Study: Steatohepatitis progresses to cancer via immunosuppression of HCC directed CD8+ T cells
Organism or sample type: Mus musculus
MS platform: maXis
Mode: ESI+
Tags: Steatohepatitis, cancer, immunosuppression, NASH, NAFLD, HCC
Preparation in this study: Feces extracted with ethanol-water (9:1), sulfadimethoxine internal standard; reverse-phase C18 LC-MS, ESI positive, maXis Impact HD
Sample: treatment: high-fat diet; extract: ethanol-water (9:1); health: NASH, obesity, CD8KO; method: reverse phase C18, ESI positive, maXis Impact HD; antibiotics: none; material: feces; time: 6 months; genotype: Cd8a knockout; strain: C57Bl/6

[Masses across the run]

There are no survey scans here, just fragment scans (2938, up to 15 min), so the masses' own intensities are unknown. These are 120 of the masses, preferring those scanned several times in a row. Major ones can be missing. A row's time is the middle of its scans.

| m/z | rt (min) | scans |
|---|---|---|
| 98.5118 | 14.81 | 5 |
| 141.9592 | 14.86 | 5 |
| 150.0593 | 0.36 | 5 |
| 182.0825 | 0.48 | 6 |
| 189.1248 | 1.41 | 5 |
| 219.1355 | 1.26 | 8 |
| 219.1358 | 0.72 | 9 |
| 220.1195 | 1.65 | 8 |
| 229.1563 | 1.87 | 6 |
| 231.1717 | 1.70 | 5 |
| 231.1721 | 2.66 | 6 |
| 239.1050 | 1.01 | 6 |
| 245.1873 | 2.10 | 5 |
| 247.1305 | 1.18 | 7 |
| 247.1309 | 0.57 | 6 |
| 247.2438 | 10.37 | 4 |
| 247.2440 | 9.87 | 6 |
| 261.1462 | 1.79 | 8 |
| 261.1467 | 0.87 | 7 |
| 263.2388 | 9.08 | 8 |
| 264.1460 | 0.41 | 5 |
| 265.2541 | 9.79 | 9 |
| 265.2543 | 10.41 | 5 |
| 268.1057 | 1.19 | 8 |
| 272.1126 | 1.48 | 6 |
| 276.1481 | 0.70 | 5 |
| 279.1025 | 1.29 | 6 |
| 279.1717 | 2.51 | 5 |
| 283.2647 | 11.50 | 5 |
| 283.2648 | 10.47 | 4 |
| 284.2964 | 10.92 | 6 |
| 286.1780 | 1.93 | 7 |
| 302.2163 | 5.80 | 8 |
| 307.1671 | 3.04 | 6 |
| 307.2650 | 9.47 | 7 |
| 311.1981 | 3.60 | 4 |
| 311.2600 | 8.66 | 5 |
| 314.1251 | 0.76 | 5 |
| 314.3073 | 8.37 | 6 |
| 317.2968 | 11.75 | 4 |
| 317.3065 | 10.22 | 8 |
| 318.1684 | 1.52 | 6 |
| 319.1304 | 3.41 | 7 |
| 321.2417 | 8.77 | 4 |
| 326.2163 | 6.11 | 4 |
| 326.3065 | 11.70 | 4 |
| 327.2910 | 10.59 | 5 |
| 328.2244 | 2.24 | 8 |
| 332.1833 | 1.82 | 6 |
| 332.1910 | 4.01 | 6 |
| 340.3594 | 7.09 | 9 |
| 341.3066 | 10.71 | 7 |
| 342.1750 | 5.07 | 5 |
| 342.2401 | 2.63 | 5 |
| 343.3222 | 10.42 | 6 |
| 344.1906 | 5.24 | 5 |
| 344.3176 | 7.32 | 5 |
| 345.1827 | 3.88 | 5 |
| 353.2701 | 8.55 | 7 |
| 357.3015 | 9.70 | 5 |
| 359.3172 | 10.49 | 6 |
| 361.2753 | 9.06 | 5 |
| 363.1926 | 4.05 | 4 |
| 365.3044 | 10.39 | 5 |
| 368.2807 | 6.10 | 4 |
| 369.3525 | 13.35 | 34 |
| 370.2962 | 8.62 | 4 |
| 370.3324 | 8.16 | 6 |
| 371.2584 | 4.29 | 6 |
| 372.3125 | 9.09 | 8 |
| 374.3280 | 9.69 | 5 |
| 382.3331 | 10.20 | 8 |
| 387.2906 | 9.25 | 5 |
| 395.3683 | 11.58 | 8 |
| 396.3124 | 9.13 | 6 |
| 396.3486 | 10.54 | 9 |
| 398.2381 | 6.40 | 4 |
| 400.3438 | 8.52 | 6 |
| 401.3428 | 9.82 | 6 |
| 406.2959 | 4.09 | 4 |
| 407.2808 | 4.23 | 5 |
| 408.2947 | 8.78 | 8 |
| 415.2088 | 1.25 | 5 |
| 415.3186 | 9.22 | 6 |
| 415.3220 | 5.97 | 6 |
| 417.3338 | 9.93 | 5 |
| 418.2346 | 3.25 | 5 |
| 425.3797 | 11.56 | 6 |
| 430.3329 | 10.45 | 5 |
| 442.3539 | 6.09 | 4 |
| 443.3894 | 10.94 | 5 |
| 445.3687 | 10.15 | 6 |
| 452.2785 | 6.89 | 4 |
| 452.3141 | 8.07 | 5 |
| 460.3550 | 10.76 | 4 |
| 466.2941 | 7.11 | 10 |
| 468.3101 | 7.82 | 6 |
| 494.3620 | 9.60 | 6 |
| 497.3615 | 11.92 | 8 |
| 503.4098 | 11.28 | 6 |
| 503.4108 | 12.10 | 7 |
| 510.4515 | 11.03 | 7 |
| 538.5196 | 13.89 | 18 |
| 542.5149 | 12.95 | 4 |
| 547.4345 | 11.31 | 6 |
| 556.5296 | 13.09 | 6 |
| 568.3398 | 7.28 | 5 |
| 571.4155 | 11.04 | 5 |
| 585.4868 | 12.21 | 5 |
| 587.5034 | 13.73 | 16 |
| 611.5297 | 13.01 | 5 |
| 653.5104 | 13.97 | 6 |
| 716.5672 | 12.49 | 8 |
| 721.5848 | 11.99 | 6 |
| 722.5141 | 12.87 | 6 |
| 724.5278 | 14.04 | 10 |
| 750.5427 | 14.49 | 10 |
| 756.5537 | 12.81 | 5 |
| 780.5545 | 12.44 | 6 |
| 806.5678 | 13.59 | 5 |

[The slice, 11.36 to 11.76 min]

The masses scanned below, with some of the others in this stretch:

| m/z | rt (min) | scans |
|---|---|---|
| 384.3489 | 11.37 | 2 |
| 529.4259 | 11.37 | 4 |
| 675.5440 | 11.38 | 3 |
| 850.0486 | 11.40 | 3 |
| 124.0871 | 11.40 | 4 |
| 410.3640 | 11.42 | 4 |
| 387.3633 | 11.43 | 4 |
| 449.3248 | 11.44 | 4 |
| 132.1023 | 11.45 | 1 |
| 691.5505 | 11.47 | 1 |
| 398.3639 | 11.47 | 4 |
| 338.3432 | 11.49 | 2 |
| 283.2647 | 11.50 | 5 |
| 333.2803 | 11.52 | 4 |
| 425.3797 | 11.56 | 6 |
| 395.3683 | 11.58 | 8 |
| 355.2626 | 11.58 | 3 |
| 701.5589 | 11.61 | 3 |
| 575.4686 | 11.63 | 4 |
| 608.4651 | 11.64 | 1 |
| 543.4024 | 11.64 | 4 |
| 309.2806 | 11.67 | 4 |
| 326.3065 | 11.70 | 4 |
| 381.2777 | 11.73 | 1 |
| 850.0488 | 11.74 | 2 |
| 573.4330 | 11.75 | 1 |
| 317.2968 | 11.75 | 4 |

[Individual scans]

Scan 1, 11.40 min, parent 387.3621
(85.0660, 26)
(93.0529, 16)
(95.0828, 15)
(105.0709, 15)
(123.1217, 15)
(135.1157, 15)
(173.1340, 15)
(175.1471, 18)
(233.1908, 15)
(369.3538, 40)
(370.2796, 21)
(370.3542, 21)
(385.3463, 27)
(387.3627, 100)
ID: Ion formula probably C27H47O+.

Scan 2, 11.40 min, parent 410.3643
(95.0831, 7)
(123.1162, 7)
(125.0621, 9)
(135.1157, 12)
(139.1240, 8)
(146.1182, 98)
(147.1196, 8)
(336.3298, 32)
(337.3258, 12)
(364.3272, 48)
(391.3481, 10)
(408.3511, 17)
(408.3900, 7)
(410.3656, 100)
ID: Ion formula probably C25H48NO3+.

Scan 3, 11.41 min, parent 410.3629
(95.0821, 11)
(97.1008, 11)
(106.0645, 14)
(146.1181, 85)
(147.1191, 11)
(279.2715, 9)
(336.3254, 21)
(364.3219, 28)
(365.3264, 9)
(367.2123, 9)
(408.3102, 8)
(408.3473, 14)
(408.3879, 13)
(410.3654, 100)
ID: Ion formula probably C25H48NO3+.
Assigned peaks: m/z 97.1008 C7H13+; m/z 106.0645 C7H8N+; m/z 146.1181 C7H16NO2+; m/z 336.3254 C22H42NO+; m/z 364.3219 C23H42NO2+; m/z 410.3654 C25H48NO3+ (precursor)

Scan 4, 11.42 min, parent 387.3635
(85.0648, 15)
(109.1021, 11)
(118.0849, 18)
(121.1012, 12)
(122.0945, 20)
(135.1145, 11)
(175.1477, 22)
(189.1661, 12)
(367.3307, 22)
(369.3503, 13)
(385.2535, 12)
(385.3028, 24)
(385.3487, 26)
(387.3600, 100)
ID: Ion formula probably C27H47O+.

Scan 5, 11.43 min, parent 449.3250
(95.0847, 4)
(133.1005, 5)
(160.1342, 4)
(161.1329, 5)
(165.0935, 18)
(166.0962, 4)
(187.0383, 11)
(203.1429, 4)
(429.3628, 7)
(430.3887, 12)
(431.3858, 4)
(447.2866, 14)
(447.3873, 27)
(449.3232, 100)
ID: By mass alone: 161.1329 C12H17+, 160.1342 C8H18NO2+.

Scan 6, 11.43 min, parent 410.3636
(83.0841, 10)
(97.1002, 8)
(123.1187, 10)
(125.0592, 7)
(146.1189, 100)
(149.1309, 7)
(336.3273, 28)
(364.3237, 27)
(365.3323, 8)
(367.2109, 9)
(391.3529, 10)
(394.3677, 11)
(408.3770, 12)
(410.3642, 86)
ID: Ion formula probably C25H48NO3+.
Assigned peaks: m/z 97.1002 C7H13+; m/z 125.0592 C7H9O2+; m/z 146.1189 C7H16NO2+; m/z 336.3273 C22H42NO+; m/z 364.3237 C23H42NO2+; m/z 410.3642 C25H48NO3+ (precursor)

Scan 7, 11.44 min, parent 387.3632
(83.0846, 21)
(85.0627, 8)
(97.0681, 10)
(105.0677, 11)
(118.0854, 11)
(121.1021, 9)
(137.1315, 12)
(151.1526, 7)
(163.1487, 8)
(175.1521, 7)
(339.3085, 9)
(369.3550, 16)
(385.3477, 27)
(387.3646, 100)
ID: The ion is C27H47O+.

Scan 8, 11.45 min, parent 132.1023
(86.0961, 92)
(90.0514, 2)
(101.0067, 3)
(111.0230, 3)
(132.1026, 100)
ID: Ion C6H14NO2+, likely [M+H]+ of C6H13NO2; structure open. Likely class: Carboxylic acids and derivatives.
Assigned peaks: m/z 86.0961 C5H12N+; m/z 132.1026 C6H14NO2+ (precursor)

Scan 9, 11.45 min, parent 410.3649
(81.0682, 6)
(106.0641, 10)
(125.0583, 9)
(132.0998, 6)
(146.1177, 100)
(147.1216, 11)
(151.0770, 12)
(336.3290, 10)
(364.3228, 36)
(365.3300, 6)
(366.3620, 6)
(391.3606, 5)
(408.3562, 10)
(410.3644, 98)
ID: Ion C25H48NO3+, likely [M+H]+ of C25H47NO3; structure open.
Assigned peaks: m/z 146.1177 C7H16NO2+; m/z 336.3290 C22H42NO+; m/z 364.3228 C23H42NO2+; m/z 410.3644 C25H48NO3+ (precursor)

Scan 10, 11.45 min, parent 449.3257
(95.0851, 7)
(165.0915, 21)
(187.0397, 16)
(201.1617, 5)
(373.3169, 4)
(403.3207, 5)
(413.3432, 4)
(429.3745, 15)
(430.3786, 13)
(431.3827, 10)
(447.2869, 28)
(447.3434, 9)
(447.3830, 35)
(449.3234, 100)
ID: Precursor loses CH2O2 to 403.3207.

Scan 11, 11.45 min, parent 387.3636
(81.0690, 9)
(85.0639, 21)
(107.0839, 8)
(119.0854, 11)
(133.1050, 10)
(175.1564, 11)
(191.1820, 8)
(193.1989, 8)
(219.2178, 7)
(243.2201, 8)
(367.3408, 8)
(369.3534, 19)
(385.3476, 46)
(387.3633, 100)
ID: The ion is C27H47O+.

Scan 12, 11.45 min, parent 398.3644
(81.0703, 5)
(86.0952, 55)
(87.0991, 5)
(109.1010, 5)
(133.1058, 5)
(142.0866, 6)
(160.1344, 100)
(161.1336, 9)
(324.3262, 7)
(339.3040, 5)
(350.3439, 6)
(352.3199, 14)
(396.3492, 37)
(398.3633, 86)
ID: Ion C24H48NO3+, likely [M+H]+ of C24H47NO3; structure open. Likely class: Carboxylic acids and derivatives.
Assigned peaks: m/z 81.0703 C6H9+; m/z 109.1010 C8H13+; m/z 142.0866 C7H12NO2+; m/z 160.1344 C8H18NO2+; m/z 161.1336 C12H17+; m/z 324.3262 C21H42NO+; m/z 350.3439 C23H44NO+; m/z 352.3199 C22H42NO2+; m/z 398.3633 C24H48NO3+ (precursor)
Structure candidates for C24H47NO3 [M+H]+, most likely first: CCCCCCCCCCCCCCCC(=O)NC(CC(C)C)C(=O)OCC (in silico), p=0.09; 4-methyl-2-(octadecanoylamino)pentanoic acid, CCCCCCCCCCCCCCCCCC(=O)NC(CC(C)C)C(=O)O, p=0.04; none of these, p=0.87

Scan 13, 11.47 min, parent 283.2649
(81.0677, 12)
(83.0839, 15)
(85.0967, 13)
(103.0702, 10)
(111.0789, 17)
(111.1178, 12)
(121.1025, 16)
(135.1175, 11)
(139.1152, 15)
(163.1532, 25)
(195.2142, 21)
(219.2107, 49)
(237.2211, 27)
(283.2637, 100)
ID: Tentatively the lipid FA 16:1 ethyl ester (C18H34O2, [M+H]+).

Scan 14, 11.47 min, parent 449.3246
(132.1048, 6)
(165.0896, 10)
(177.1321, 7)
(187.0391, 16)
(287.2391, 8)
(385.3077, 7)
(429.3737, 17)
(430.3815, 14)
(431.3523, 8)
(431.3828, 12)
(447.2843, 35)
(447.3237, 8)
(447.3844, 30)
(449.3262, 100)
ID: Precursor loses CH2O2 + H2O to 385.3077.

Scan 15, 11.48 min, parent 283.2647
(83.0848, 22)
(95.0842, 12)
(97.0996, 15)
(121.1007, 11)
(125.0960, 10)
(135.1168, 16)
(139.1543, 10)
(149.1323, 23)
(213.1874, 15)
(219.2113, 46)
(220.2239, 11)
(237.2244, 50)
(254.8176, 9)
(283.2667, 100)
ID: By mass alone: 83.0848 C6H11+.

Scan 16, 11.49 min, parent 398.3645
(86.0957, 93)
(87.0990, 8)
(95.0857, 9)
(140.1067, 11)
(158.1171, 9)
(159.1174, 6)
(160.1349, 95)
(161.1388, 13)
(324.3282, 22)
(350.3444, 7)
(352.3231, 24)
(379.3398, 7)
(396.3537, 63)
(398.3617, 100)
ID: Ion C24H48NO3+, likely [M+H]+ of C24H47NO3; structure open.

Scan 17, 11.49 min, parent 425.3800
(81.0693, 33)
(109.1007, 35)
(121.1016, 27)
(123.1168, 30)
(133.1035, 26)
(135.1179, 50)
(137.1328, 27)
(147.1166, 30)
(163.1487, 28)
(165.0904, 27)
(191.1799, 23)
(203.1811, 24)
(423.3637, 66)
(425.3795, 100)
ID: By mass alone: 163.1487 C12H19+, 147.1166 C11H15+, 137.1328 C10H17+, 135.1179 C10H15+, 123.1168 C9H15+, 121.1016 C9H13+.

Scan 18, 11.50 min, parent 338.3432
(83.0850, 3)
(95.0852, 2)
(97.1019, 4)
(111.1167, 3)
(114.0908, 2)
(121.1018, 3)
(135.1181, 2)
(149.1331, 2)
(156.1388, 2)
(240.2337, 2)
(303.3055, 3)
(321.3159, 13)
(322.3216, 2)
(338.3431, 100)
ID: FA 22:1 amide, C22H43NO, [M+H]+ (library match).
Assigned peaks: m/z 83.0850 C6H11+; m/z 95.0852 C7H11+; m/z 97.1019 C7H13+; m/z 111.1167 C8H15+; m/z 114.0908 C6H12NO+; m/z 121.1018 C9H13+; m/z 135.1181 C10H15+; m/z 149.1331 C11H17+; m/z 156.1388 C9H18NO+; m/z 240.2337 C15H30NO+; m/z 303.3055 C22H39+; m/z 321.3159 C22H41O+; m/z 338.3431 C22H44NO+ (precursor)

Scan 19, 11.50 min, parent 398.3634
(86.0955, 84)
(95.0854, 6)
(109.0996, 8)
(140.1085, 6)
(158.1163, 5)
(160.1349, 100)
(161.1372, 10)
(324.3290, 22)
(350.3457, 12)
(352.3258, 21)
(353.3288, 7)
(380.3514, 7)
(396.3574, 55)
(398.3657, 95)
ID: By mass alone: 140.1085 C8H14NO+, 95.0854 C7H11+, 86.0955 C5H12N+.

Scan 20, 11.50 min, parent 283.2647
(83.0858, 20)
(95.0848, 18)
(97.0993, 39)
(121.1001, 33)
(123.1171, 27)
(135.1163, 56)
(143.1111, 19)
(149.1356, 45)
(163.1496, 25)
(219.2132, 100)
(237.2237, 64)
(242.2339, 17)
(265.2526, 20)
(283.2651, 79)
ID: The ion is C18H35O2+. A better scan would help confirm this. Much of the strong signal is not assigned to this ion.

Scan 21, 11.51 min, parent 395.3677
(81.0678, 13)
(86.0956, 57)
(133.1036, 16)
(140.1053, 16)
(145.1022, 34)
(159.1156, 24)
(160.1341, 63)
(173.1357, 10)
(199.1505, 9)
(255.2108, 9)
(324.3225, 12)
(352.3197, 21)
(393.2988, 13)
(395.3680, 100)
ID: By mass alone: 160.1341 C8H18NO2+, 145.1022 C11H13+, 86.0956 C5H12N+.

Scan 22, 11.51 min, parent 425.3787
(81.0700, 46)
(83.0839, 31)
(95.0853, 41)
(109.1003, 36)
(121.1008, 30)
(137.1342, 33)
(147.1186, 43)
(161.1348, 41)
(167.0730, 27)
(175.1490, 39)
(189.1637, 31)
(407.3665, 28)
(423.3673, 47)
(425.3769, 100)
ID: The ion is C30H49O+.

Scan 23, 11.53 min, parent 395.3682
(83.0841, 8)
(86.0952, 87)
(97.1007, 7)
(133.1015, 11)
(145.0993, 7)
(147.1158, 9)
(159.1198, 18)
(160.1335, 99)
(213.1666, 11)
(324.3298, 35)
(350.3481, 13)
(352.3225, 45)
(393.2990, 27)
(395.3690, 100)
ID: Precursor loses CH3NO to 350.3481. By mass alone: 133.1015 C10H13+, 97.1007 C7H13+.

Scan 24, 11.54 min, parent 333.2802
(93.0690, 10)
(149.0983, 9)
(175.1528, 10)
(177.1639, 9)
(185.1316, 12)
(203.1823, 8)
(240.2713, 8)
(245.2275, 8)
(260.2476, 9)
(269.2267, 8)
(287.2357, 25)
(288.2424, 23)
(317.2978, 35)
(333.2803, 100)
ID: Ion formula probably C22H37O2+.

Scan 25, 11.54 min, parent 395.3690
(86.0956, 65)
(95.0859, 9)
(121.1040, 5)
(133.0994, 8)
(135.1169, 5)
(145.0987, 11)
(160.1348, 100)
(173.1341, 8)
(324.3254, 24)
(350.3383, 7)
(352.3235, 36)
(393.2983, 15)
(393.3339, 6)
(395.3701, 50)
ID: By mass alone: 173.1341 C13H17+, 160.1348 C8H18NO2+, 95.0859 C7H11+, 86.0956 C5H12N+.

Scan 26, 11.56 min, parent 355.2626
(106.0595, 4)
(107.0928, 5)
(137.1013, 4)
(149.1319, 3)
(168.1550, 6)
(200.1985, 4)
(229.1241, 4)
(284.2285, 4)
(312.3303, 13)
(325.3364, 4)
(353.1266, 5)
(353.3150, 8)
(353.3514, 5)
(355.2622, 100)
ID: Ion formula probably C24H35O2+. A better scan would help confirm this.

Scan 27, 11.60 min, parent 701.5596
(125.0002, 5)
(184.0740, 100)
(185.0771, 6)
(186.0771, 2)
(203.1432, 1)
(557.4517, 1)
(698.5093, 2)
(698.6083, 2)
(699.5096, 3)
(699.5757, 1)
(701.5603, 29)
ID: Fragments are those of a sphingomyelin. Mass fits SM 34:2;O2, C39H77N2O6P, as [M+H]+.
Assigned peaks: m/z 125.0002 C2H6O4P+; m/z 184.0740 C5H15NO4P+; m/z 701.5603 C39H78N2O6P+ (precursor)

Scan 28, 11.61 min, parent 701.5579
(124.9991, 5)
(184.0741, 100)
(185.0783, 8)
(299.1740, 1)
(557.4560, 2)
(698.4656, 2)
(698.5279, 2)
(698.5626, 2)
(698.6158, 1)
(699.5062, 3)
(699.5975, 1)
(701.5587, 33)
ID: sphingomyelin; SM 34:2;O2; C39H77N2O6P; [M+H]+. Only the total of carbons and double bonds is known.
Assigned peaks: m/z 184.0741 C5H15NO4P+; m/z 701.5587 C39H78N2O6P+ (precursor)

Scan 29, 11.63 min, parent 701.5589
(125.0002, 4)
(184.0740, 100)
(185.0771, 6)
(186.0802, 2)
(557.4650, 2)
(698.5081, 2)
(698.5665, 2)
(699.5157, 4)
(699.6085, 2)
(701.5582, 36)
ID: Level 3: SM 34:2;O2 | C39H77N2O6P | [M+H]+.
Assigned peaks: m/z 184.0740 C5H15NO4P+; m/z 701.5582 C39H78N2O6P+ (precursor)

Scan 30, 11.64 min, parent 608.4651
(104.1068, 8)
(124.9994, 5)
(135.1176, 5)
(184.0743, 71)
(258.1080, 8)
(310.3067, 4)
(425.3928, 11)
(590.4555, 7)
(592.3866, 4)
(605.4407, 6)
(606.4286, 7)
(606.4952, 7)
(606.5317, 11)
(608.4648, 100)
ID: LPC 24:0, C32H66NO7P, [M+H]+; lysophosphatidylcholine by its class-specific fragments. The spectrum gives chain length, not branching or attachment site.
Assigned peaks: m/z 104.1068 C5H14NO+; m/z 124.9994 C2H6O4P+; m/z 135.1176 C10H15+; m/z 184.0743 C5H15NO4P+; m/z 590.4555 C32H65NO6P+; m/z 608.4648 C32H67NO7P+ (precursor)

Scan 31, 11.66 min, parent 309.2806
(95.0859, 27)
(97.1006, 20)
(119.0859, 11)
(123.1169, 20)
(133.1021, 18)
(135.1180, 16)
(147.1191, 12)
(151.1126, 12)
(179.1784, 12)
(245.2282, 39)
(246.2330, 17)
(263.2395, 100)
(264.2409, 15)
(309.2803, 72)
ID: Ion C20H37O2+, likely [M+H]+ of C20H36O2; structure open. Likely class: Fatty Acyls.
Assigned peaks: m/z 95.0859 C7H11+; m/z 97.1006 C7H13+; m/z 119.0859 C9H11+; m/z 123.1169 C9H15+; m/z 133.1021 C10H13+; m/z 135.1180 C10H15+; m/z 151.1126 C10H15O+; m/z 245.2282 C18H29+; m/z 263.2395 C18H31O+; m/z 309.2803 C20H37O2+ (precursor)

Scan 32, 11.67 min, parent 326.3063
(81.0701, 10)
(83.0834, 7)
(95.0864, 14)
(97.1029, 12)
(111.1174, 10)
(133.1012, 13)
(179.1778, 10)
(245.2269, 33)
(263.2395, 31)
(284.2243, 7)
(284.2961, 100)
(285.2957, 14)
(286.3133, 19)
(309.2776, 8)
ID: Appears at about the same time as scan 31, and together they fit one molecule, C20H36O2, as [M+H]+ there and [M+NH4]+ here. The ion is then C20H40NO2+.
Assigned peaks: m/z 81.0701 C6H9+; m/z 95.0864 C7H11+; m/z 111.1174 C8H15+; m/z 133.1012 C10H13+; m/z 245.2269 C18H29+; m/z 263.2395 C18H31O+; m/z 284.2961 C18H38NO+; m/z 309.2776 C20H37O2+

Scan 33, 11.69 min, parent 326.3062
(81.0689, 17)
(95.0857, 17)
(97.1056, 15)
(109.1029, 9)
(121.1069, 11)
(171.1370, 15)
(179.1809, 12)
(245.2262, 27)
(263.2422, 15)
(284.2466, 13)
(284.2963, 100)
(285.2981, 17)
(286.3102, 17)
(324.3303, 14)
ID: Comes out with scan 31, and together they fit one molecule, C20H36O2, as [M+H]+ there and [M+NH4]+ here. The ion is then C20H40NO2+.
Assigned peaks: m/z 81.0689 C6H9+; m/z 95.0857 C7H11+; m/z 179.1809 C13H23+; m/z 245.2262 C18H29+; m/z 284.2963 C18H38NO+

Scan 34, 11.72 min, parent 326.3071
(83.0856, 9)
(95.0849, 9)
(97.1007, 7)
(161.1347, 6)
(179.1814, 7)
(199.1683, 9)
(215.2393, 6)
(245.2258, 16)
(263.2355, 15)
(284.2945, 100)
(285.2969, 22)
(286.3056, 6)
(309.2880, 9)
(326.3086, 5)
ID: Elutes with scan 31, and together they fit one molecule, C20H36O2, as [M+H]+ there and [M+NH4]+ here. So this ion is probably C20H40NO2+.
Assigned peaks: m/z 83.0856 C6H11+; m/z 95.0849 C7H11+; m/z 97.1007 C7H13+; m/z 199.1683 C12H23O2+; m/z 245.2258 C18H29+; m/z 284.2945 C18H38NO+; m/z 326.3086 C20H40NO2+ (precursor)

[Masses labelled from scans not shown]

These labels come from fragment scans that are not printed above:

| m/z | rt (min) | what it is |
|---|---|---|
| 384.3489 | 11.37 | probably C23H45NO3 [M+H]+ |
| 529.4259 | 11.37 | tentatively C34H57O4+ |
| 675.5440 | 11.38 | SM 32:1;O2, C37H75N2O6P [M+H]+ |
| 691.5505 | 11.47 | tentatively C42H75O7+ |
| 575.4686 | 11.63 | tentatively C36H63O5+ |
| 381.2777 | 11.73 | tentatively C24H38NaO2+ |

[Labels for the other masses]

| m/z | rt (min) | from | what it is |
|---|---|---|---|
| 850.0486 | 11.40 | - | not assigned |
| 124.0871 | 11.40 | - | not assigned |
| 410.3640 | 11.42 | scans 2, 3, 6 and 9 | probably C25H47NO3 [M+H]+ |
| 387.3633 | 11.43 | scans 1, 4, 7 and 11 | tentatively C27H47O+ |
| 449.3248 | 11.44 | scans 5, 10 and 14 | not assigned |
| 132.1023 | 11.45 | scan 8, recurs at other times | probably C6H13NO2 [M+H]+ (perhaps background, or a peak's tail) |
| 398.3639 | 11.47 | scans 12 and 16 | probably C24H47NO3 [M+H]+ |
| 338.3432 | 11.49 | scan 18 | putatively FA 22:1 amide, C22H43NO [M+H]+, usually a lab contaminant |
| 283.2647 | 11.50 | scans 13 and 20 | tentatively FA 16:1 ethyl ester, C18H34O2 [M+H]+ |
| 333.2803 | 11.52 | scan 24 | tentatively C22H37O2+ |
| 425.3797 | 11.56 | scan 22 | probably C30H49O+ |
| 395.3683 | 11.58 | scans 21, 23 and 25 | not assigned |
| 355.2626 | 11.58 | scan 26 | tentatively C24H35O2+ |
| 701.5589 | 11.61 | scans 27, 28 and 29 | SM 34:2;O2, C39H77N2O6P [M+H]+ |
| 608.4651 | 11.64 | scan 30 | LPC 24:0, C32H66NO7P [M+H]+ |
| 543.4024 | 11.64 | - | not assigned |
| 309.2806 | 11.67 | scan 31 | probably C20H36O2 [M+H]+ |
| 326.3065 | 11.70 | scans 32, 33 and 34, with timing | probably [M+NH4]+ of the molecule that gives 309.2806 (C20H36O2) |
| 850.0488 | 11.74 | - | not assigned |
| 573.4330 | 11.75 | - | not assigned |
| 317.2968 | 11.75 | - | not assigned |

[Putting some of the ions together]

- At 11.67 min, 2 masses probably come from one molecule, C20H36O2: 309.2806 [M+H]+ and 326.3065 [M+NH4]+.